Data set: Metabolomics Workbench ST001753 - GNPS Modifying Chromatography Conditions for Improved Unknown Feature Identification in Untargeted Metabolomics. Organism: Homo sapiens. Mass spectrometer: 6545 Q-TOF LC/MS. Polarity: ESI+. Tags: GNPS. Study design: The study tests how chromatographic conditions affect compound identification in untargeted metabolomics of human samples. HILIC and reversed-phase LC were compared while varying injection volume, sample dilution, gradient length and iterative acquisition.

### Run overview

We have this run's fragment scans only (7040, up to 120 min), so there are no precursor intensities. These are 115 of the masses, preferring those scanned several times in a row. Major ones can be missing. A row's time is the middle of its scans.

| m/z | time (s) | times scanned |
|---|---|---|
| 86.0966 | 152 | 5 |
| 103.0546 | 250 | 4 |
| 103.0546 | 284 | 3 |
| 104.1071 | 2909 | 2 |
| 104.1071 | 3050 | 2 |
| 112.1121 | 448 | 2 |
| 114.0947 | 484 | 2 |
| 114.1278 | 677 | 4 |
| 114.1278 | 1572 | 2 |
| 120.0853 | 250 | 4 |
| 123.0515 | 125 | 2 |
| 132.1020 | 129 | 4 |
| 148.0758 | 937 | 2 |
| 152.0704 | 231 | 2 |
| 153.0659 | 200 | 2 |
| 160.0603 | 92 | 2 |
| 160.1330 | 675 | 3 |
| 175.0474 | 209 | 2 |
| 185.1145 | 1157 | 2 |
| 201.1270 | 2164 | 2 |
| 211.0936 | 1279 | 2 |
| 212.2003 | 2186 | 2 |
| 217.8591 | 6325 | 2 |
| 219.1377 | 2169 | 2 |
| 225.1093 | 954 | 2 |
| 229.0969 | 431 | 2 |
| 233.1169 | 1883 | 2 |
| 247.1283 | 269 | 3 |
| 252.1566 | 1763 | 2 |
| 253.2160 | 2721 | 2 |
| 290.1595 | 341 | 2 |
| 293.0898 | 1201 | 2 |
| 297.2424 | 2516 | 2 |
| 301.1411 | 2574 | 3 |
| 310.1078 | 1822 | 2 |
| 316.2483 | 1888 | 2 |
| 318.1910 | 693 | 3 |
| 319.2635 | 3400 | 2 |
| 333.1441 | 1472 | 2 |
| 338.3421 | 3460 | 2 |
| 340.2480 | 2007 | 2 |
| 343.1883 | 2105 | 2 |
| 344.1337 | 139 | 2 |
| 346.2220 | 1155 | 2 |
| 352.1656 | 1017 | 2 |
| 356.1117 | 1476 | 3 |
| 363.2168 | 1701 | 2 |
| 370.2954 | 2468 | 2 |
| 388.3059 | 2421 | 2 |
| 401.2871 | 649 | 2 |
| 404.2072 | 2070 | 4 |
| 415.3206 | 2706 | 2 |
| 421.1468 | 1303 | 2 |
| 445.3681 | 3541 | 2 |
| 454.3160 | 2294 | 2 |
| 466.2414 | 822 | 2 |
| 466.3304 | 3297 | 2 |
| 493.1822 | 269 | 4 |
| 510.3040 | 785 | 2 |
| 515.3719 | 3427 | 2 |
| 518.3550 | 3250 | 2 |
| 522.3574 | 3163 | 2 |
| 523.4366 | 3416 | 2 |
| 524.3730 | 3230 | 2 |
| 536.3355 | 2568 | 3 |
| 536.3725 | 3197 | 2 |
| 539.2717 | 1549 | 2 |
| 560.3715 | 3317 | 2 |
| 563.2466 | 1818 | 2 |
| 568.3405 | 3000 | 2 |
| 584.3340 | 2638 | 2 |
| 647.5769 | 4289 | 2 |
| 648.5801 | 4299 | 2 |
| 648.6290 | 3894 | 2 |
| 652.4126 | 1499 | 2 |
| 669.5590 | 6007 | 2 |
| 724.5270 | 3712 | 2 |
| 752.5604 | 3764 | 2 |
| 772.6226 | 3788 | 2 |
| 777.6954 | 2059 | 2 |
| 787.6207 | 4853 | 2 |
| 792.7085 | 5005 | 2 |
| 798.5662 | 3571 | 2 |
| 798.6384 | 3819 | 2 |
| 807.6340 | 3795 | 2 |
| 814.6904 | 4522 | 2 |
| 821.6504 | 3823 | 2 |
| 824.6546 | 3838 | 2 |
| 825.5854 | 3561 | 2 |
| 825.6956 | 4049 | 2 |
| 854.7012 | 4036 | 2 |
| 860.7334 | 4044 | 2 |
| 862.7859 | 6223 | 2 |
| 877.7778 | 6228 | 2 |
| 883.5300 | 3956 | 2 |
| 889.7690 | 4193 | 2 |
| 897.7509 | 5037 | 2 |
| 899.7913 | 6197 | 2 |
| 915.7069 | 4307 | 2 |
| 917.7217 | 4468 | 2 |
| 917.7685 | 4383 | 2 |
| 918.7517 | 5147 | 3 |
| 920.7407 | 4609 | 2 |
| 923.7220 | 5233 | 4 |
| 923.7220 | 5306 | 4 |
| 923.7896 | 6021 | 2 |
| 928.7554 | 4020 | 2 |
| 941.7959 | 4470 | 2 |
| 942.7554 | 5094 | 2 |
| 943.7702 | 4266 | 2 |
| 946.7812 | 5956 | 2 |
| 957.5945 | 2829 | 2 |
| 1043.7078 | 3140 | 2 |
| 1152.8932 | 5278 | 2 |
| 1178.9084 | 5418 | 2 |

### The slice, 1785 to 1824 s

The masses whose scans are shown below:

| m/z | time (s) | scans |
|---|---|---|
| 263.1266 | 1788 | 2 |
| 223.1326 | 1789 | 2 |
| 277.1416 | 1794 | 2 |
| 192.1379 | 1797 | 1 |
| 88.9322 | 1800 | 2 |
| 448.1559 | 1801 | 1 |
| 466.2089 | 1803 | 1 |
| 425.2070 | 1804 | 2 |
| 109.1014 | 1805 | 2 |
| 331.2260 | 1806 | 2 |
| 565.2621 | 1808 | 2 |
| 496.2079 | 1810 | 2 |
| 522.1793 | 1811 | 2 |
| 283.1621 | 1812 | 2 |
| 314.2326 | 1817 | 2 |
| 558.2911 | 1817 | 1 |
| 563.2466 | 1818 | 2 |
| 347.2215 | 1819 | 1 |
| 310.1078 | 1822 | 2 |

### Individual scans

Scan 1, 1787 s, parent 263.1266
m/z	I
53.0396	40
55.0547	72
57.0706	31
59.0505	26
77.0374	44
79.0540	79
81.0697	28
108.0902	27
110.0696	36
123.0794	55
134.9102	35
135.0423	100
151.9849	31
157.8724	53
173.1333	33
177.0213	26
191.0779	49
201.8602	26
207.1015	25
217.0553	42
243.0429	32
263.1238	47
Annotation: Low-mass fragments fit 81.0697 C6H9+, 79.0540 C6H7+, 55.0547 C4H7+.

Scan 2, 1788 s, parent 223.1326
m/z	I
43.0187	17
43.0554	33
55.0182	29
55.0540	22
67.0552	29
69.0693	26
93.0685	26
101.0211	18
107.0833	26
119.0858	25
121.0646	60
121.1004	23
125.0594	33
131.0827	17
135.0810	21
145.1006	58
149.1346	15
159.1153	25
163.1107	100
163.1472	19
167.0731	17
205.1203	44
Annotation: The ion is C13H19O3+. Estimated probability 1.00.
Peak assignments: m/z 43.0187 C2H3O+; m/z 55.0182 C3H3O+; m/z 55.0540 C4H7+; m/z 69.0693 C5H9+; m/z 119.0858 C9H11+; m/z 121.0646 C8H9O+; m/z 121.1004 C9H13+; m/z 125.0594 C7H9O2+ (loss of C6H10O); m/z 135.0810 C9H11O+ (loss of C4H8O2); m/z 145.1006 C11H13+ (loss of C2H6O3); m/z 163.1107 C11H15O+ (loss of C2H4O2)

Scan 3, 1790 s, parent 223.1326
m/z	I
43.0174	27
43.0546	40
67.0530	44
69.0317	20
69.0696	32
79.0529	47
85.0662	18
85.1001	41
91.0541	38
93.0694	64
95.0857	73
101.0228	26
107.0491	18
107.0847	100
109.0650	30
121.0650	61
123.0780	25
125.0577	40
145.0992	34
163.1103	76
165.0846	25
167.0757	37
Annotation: The ion is C13H19O3+. Estimated probability 0.99.
Peak assignments: m/z 43.0174 C2H3O+; m/z 43.0546 C3H7+; m/z 69.0696 C5H9+; m/z 85.1001 C6H13+; m/z 91.0541 C7H7+; m/z 93.0694 C7H9+; m/z 95.0857 C7H11+; m/z 101.0228 C4H5O3+; m/z 107.0491 C7H7O+; m/z 107.0847 C8H11+; m/z 109.0650 C7H9O+; m/z 121.0650 C8H9O+

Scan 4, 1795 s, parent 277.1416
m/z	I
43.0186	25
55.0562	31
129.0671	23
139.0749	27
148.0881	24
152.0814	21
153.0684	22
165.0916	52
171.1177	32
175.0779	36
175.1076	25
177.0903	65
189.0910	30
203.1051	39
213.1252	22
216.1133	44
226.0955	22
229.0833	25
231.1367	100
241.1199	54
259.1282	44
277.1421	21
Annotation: Neutral losses: 2 H2O to 241.1199, CH2O2 to 231.1367, CH2O2 + H2O to 213.1252. Low-mass fragments fit 152.0814 C7H10N3O+.

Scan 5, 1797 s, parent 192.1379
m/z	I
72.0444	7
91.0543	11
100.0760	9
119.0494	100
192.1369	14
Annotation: The ion is C12H18NO+. Estimated probability 1.00.
Peak assignments: m/z 72.0444 C3H6NO+; m/z 91.0543 C7H7+; m/z 100.0760 C5H10NO+ (loss of C7H8); m/z 119.0494 C8H7O+ (loss of C4H11N); m/z 192.1369 C12H18NO+ precursor

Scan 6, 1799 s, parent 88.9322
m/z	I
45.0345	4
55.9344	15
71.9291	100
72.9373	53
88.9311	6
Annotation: Reads as inorganic or metal-containing ion. Estimated probability 0.80.

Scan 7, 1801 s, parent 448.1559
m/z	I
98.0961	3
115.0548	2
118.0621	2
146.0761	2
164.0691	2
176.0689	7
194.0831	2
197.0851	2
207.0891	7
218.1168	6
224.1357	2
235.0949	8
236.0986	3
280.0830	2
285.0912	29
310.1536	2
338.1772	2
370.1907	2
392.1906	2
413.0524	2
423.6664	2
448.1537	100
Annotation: Tentatively Aripiprazole, O=C1CCc2ccc(OCCCCN3CCN(c4cccc(Cl)c4Cl)CC3)cc2N1 (C23H27Cl2N3O2, [M+H]+). Estimated probability 0.58.
Ranked candidates for C23H27Cl2N3O2 [M+H]+: Aripiprazole, O=C1CCc2ccc(OCCCCN3CCN(c4cccc(Cl)c4Cl)CC3)cc2N1: 58%; something else: 42%
Peak assignments: m/z 98.0961 C6H12N+; m/z 115.0548 C9H7+; m/z 197.0851 C9H19Cl2+; m/z 207.0891 C8H16ClN2O2+; m/z 218.1168 C13H16NO2+; m/z 280.0830 C13H15ClN3O2+; m/z 285.0912 C14H19Cl2N2+; m/z 310.1536 C18H20N3O2+; m/z 448.1537 C23H28Cl2N3O2+ precursor

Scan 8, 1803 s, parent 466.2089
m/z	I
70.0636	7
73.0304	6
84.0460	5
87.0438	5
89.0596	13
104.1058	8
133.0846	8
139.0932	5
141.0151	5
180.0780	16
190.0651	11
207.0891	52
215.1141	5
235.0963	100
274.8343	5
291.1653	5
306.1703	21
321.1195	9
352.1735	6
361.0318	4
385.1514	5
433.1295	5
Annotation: C24H28N5O5+; most likely C24H27N5O5 as [M+H]+. No structure assigned. Estimated probability 0.92. Likely class: Carboxylic acids and derivatives.
Ranked candidates for C24H27N5O5 [M+H]+: CC(C)C(C(=O)O)N(Cc1ccc(-c2ccccc2-c2nn[nH]n2)cc1)C(=O)CCCC(=O)O (in silico): 22%; something else: 78%
Peak assignments: m/z 87.0438 C4H7O2+; m/z 180.0780 C10H12O3+•; m/z 190.0651 C14H8N+; m/z 207.0891 C11H13NO3+•; m/z 215.1141 C8H15N4O3+; m/z 321.1195 C14H17N4O5+; m/z 385.1514 C19H21N4O5+ (loss of C5H7N)

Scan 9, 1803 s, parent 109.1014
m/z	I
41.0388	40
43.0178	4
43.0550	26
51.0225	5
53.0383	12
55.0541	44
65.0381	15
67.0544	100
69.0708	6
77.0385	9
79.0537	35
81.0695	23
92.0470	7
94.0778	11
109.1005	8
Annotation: The ion is C8H13+. Estimated probability 0.99.
Peak assignments: m/z 41.0388 C3H5+ (loss of C5H8); m/z 43.0550 C3H7+ (loss of C5H6); m/z 51.0225 C4H3+ (loss of C4H10); m/z 53.0383 C4H5+ (loss of C4H8); m/z 55.0541 C4H7+ (loss of C4H6); m/z 65.0381 C5H5+ (loss of C3H8); m/z 67.0544 C5H7+ (loss of C3H6); m/z 79.0537 C6H7+ (loss of C2H6); m/z 81.0695 C6H9+ (loss of C2H4); m/z 109.1005 C8H13+ precursor

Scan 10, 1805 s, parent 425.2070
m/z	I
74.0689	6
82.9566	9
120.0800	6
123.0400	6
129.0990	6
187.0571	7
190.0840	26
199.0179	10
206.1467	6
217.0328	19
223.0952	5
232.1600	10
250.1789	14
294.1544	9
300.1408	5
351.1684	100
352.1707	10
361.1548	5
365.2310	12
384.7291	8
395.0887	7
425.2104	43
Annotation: [M+H]+ of C24H28N2O5: benazepril, CCOC(=O)C(CCc1ccccc1)NC1CCc2ccccc2N(CC(=O)O)C1=O, or an isomer much like it. Estimated probability 0.98.
Peak assignments: m/z 120.0800 C8H10N+; m/z 123.0400 C2H7N2O4+; m/z 223.0952 C12H15O4+; m/z 250.1789 C15H24NO2+; m/z 351.1684 C21H23N2O3+ (loss of C3H6O2); m/z 361.1548 C22H21N2O3+; m/z 425.2104 C24H29N2O5+ precursor

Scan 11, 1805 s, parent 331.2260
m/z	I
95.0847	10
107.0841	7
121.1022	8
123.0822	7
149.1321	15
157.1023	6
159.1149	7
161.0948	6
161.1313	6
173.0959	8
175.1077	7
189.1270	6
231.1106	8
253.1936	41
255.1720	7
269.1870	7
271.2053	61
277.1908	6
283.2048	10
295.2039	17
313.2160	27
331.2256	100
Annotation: The ion is C21H31O3+. Estimated probability 1.00.
Ranked candidates for C21H30O3 [M+H]+: 16,17-Epoxypregnenolone, CC(=O)C12OC1CC1C3CC=C4CC(O)CCC4(C)C3CCC12C: 6%; CC(=O)C1(O)CCC2C3CC=C4C=C(O)CCC4(C)C3CCC21C: 5%; something else: 89%
Peak assignments: m/z 95.0847 C7H11+; m/z 149.1321 C11H17+; m/z 161.0948 C11H13O+; m/z 161.1313 C12H17+; m/z 173.0959 C12H13O+; m/z 189.1270 C13H17O+; m/z 253.1936 C19H25+ (loss of C2H6O3); m/z 271.2053 C19H27O+ (loss of C2H4O2); m/z 283.2048 C20H27O+ (loss of CH4O2); m/z 295.2039 C21H27O+ (loss of 2 H2O); m/z 313.2160 C21H29O2+ (loss of H2O); m/z 331.2256 C21H31O3+ precursor

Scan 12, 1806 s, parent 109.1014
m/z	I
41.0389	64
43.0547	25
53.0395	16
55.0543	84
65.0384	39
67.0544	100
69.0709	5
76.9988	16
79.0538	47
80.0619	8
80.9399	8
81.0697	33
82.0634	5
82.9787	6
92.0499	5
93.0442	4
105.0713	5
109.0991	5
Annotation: The ion is C8H13+. Estimated probability 0.99.
Peak assignments: m/z 41.0389 C3H5+ (loss of C5H8); m/z 43.0547 C3H7+ (loss of C5H6); m/z 55.0543 C4H7+ (loss of C4H6); m/z 65.0384 C5H5+ (loss of C3H8); m/z 67.0544 C5H7+ (loss of C3H6); m/z 79.0538 C6H7+ (loss of C2H6); m/z 81.0697 C6H9+ (loss of C2H4)

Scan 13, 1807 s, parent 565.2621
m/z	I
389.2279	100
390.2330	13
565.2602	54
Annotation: C27H42NaO11+; most likely C27H42O11 as [M+Na]+. No structure assigned. Estimated probability 0.99. Likely class: Steroids and steroid derivatives.
Ranked candidates for C27H42O11 [M+Na]+: Cortolone-3-glucuronide, CC12CC(OC3OC(C(=O)O)C(O)C(O)C3O)CCC1CCC1C2C(=O)CC2(C)C1CCC2(O)C(O)CO: 21%; CC12CCC(O)CC1CCC1C2C(O)CC2(C)C1CCC2(O)C(=O)COC1OC(C(=O)O)C(O)C(O)C1O: 11%; CC12CCC(OC3OC(C(=O)O)C(O)C(O)C3O)CC1CCC1C2C(O)CC2(C)C1CCC2(O)C(=O)CO: 8%; CC12CC(=O)C(OC3OC(C(=O)O)C(O)C(O)C3O)CC1CCC1C2C(O)CC2(C)C1CCC2(O)CCO: 5%; something else: 55%
Peak assignments: m/z 389.2279 C21H34NaO5+; m/z 565.2602 C27H42NaO11+ precursor

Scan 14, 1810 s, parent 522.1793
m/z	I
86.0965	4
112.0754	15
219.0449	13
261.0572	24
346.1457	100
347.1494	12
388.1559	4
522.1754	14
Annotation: Tentative composition C25H32NO9S+. Estimated probability 0.71.
Peak assignments: m/z 86.0965 C5H12N+; m/z 112.0754 C6H10NO+; m/z 261.0572 C14H13O3S+; m/z 346.1457 C19H24NO3S+; m/z 388.1559 C21H26NO4S+; m/z 522.1754 C25H32NO9S+ precursor

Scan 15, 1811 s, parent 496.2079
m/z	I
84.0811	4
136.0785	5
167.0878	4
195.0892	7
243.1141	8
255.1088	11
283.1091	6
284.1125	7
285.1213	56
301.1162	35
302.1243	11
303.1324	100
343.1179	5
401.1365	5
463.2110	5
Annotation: Candidate ion formulas, none certain: C26H30N3O7+ 0.38.

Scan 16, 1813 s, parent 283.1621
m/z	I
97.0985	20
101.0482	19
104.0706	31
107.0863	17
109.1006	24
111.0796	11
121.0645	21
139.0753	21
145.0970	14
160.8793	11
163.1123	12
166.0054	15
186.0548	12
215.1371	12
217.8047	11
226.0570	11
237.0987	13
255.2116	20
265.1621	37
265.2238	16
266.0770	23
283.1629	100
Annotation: Low-mass fragments fit 145.0970 C6H13N2O2+, 109.1006 C8H13+, 104.0706 C4H10NO2+.

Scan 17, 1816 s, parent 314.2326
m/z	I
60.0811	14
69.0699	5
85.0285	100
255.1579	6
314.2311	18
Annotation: Lipid: CAR 10:1 (C17H31NO4, [M+H]+). The chain is known only by its carbons and double bonds.
Peak assignments: m/z 60.0811 C3H10N+; m/z 69.0699 C5H9+; m/z 85.0285 C4H5O2+; m/z 255.1579 C14H23O4+ (loss of C3H9N); m/z 314.2311 C17H32NO4+ precursor

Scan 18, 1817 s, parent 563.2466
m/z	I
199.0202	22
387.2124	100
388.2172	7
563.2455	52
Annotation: C27H40NaO11+; most likely C27H40O11 as [M+Na]+. No structure assigned. Estimated probability 0.98.
Ranked candidates for C27H40O11 [M+Na]+: Tetrahydroaldosterone-3-glucuronide, CC12CCC(OC3OC(C(=O)O)C(O)C(O)C3O)CC1CCC1C2C2CC3(C(O)O2)C(C(=O)CO)CCC13: 17%; CC12CCC(O)CC1CCC1C2C(=O)CC2(C)C1CCC2(O)C(=O)COC1OC(C(=O)O)C(O)C(O)C1O: 12%; something else: 71%
Peak assignments: m/z 199.0202 C6H8NaO6+; m/z 387.2124 C21H32NaO5+; m/z 563.2455 C27H40NaO11+ precursor

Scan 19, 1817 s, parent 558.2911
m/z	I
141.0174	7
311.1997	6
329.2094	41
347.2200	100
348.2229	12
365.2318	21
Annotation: Elutes with scan 18, and the two masses fit one molecule, C27H40O11, as [M+Na]+ there and [M+NH4]+ here. The ion is then C27H44NO11+.
Ranked candidates for C27H40O11 [M+NH4]+: CC12CCC(OC3OC(C(=O)O)C(O)C(O)C3O)CC1CCC1C2C(=O)CC2(C)C1CCC2(O)C(=O)CO: 38%; CC12CCC(O)CC1CCC1C2C(=O)CC2(C)C1CCC2(O)C(=O)COC1OC(C(=O)O)C(O)C(O)C1O: 21%; Tetrahydroaldosterone-3-glucuronide, CC12CCC(OC3OC(C(=O)O)C(O)C(O)C3O)CC1CCC1C2C2CC3(C(O)O2)C(C(=O)CO)CCC13: 4%; something else: 37%
Peak assignments: m/z 141.0174 C6H5O4+; m/z 329.2094 C21H29O3+; m/z 347.2200 C21H31O4+; m/z 365.2318 C21H33O5+

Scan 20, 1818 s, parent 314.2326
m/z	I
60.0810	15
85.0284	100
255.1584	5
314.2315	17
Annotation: Level 3: CAR 10:1 | C17H31NO4 | [M+H]+.
Peak assignments: m/z 60.0810 C3H10N+; m/z 85.0284 C4H5O2+; m/z 255.1584 C14H23O4+ (loss of C3H9N); m/z 314.2315 C17H32NO4+ precursor

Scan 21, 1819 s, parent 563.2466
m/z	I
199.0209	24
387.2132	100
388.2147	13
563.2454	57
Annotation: C27H40NaO11+; most likely C27H40O11 as [M+Na]+. No structure assigned. Estimated probability 0.98.
Ranked candidates for C27H40O11 [M+Na]+: Tetrahydroaldosterone-3-glucuronide, CC12CCC(OC3OC(C(=O)O)C(O)C(O)C3O)CC1CCC1C2C2CC3(C(O)O2)C(C(=O)CO)CCC13: 17%; CC12CCC(O)CC1CCC1C2C(=O)CC2(C)C1CCC2(O)C(=O)COC1OC(C(=O)O)C(O)C(O)C1O: 12%; something else: 71%
Peak assignments: m/z 199.0209 C6H8NaO6+; m/z 387.2132 C21H32NaO5+; m/z 563.2454 C27H40NaO11+ precursor

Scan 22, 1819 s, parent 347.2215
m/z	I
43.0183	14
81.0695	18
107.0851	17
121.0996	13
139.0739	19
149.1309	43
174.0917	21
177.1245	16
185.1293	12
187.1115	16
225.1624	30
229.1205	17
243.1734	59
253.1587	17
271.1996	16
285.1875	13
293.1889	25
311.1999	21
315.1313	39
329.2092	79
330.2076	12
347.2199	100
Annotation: The ion is C21H31O4+.

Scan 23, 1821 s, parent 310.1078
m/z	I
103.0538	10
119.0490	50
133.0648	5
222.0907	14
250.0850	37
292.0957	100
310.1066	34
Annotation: Tentatively O=C(O)CCc1nc(-c2ccc(O)cc2)c(-c2ccccc2)o1 or a related isomer (C18H15NO4, [M+H]+). Estimated probability 0.52. Likely class: Azoles.
Ranked candidates for C18H15NO4 [M+H]+: O=C(O)CCc1nc(-c2ccc(O)cc2)c(-c2ccccc2)o1: 33%; O=C(O)CCc1nc(-c2ccccc2)c(-c2ccc(O)cc2)o1: 11%; something else: 56%
Peak assignments: m/z 103.0538 C8H7+; m/z 119.0490 C8H7O+; m/z 133.0648 C9H9O+; m/z 222.0907 C15H12NO+ (loss of C3H4O3); m/z 250.0850 C16H12NO2+ (loss of C2H4O2); m/z 292.0957 C18H14NO3+ (loss of H2O); m/z 310.1066 C18H16NO4+ precursor

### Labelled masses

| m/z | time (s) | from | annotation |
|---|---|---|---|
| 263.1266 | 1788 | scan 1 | unassigned |
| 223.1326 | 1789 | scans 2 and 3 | C13H19O3+ |
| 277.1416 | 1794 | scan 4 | unassigned |
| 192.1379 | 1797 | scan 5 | C12H18NO+ |
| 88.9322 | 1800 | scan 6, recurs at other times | probably an inorganic or metal-containing ion (perhaps background, or a peak's tail) |
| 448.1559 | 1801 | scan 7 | tentatively Aripiprazole, C23H27Cl2N3O2 [M+H]+ |
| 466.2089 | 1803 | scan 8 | probably C24H27N5O5 [M+H]+ |
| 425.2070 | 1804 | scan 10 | benazepril or an isomer, C24H28N2O5 [M+H]+ |
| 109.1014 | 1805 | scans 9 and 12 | C8H13+ |
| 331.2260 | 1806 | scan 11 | C21H31O3+ |
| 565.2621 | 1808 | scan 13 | probably C27H42O11 [M+Na]+ |
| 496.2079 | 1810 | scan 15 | unassigned |
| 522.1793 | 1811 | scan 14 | tentatively C25H32NO9S+ |
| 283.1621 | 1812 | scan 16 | unassigned |
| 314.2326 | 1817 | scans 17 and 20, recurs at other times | CAR 10:1, C17H31NO4 [M+H]+ (perhaps background, or a peak's tail) |
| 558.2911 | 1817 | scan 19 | probably C27H40O11 [M+NH4]+ |
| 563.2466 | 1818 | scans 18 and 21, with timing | probably [M+Na]+ of the molecule that gives 558.2911 (C27H40O11) |
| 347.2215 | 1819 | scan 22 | probably C21H31O4+ |
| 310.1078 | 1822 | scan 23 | tentatively O=C(O)CCc1nc(-c2ccc(O)cc2)c(-c2ccccc2)o1 or an isomer, C18H15NO4 [M+H]+ |

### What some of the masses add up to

- At 1817 s, 2 masses probably come from one molecule, C27H40O11: 558.2911 [M+NH4]+ and 563.2466 [M+Na]+.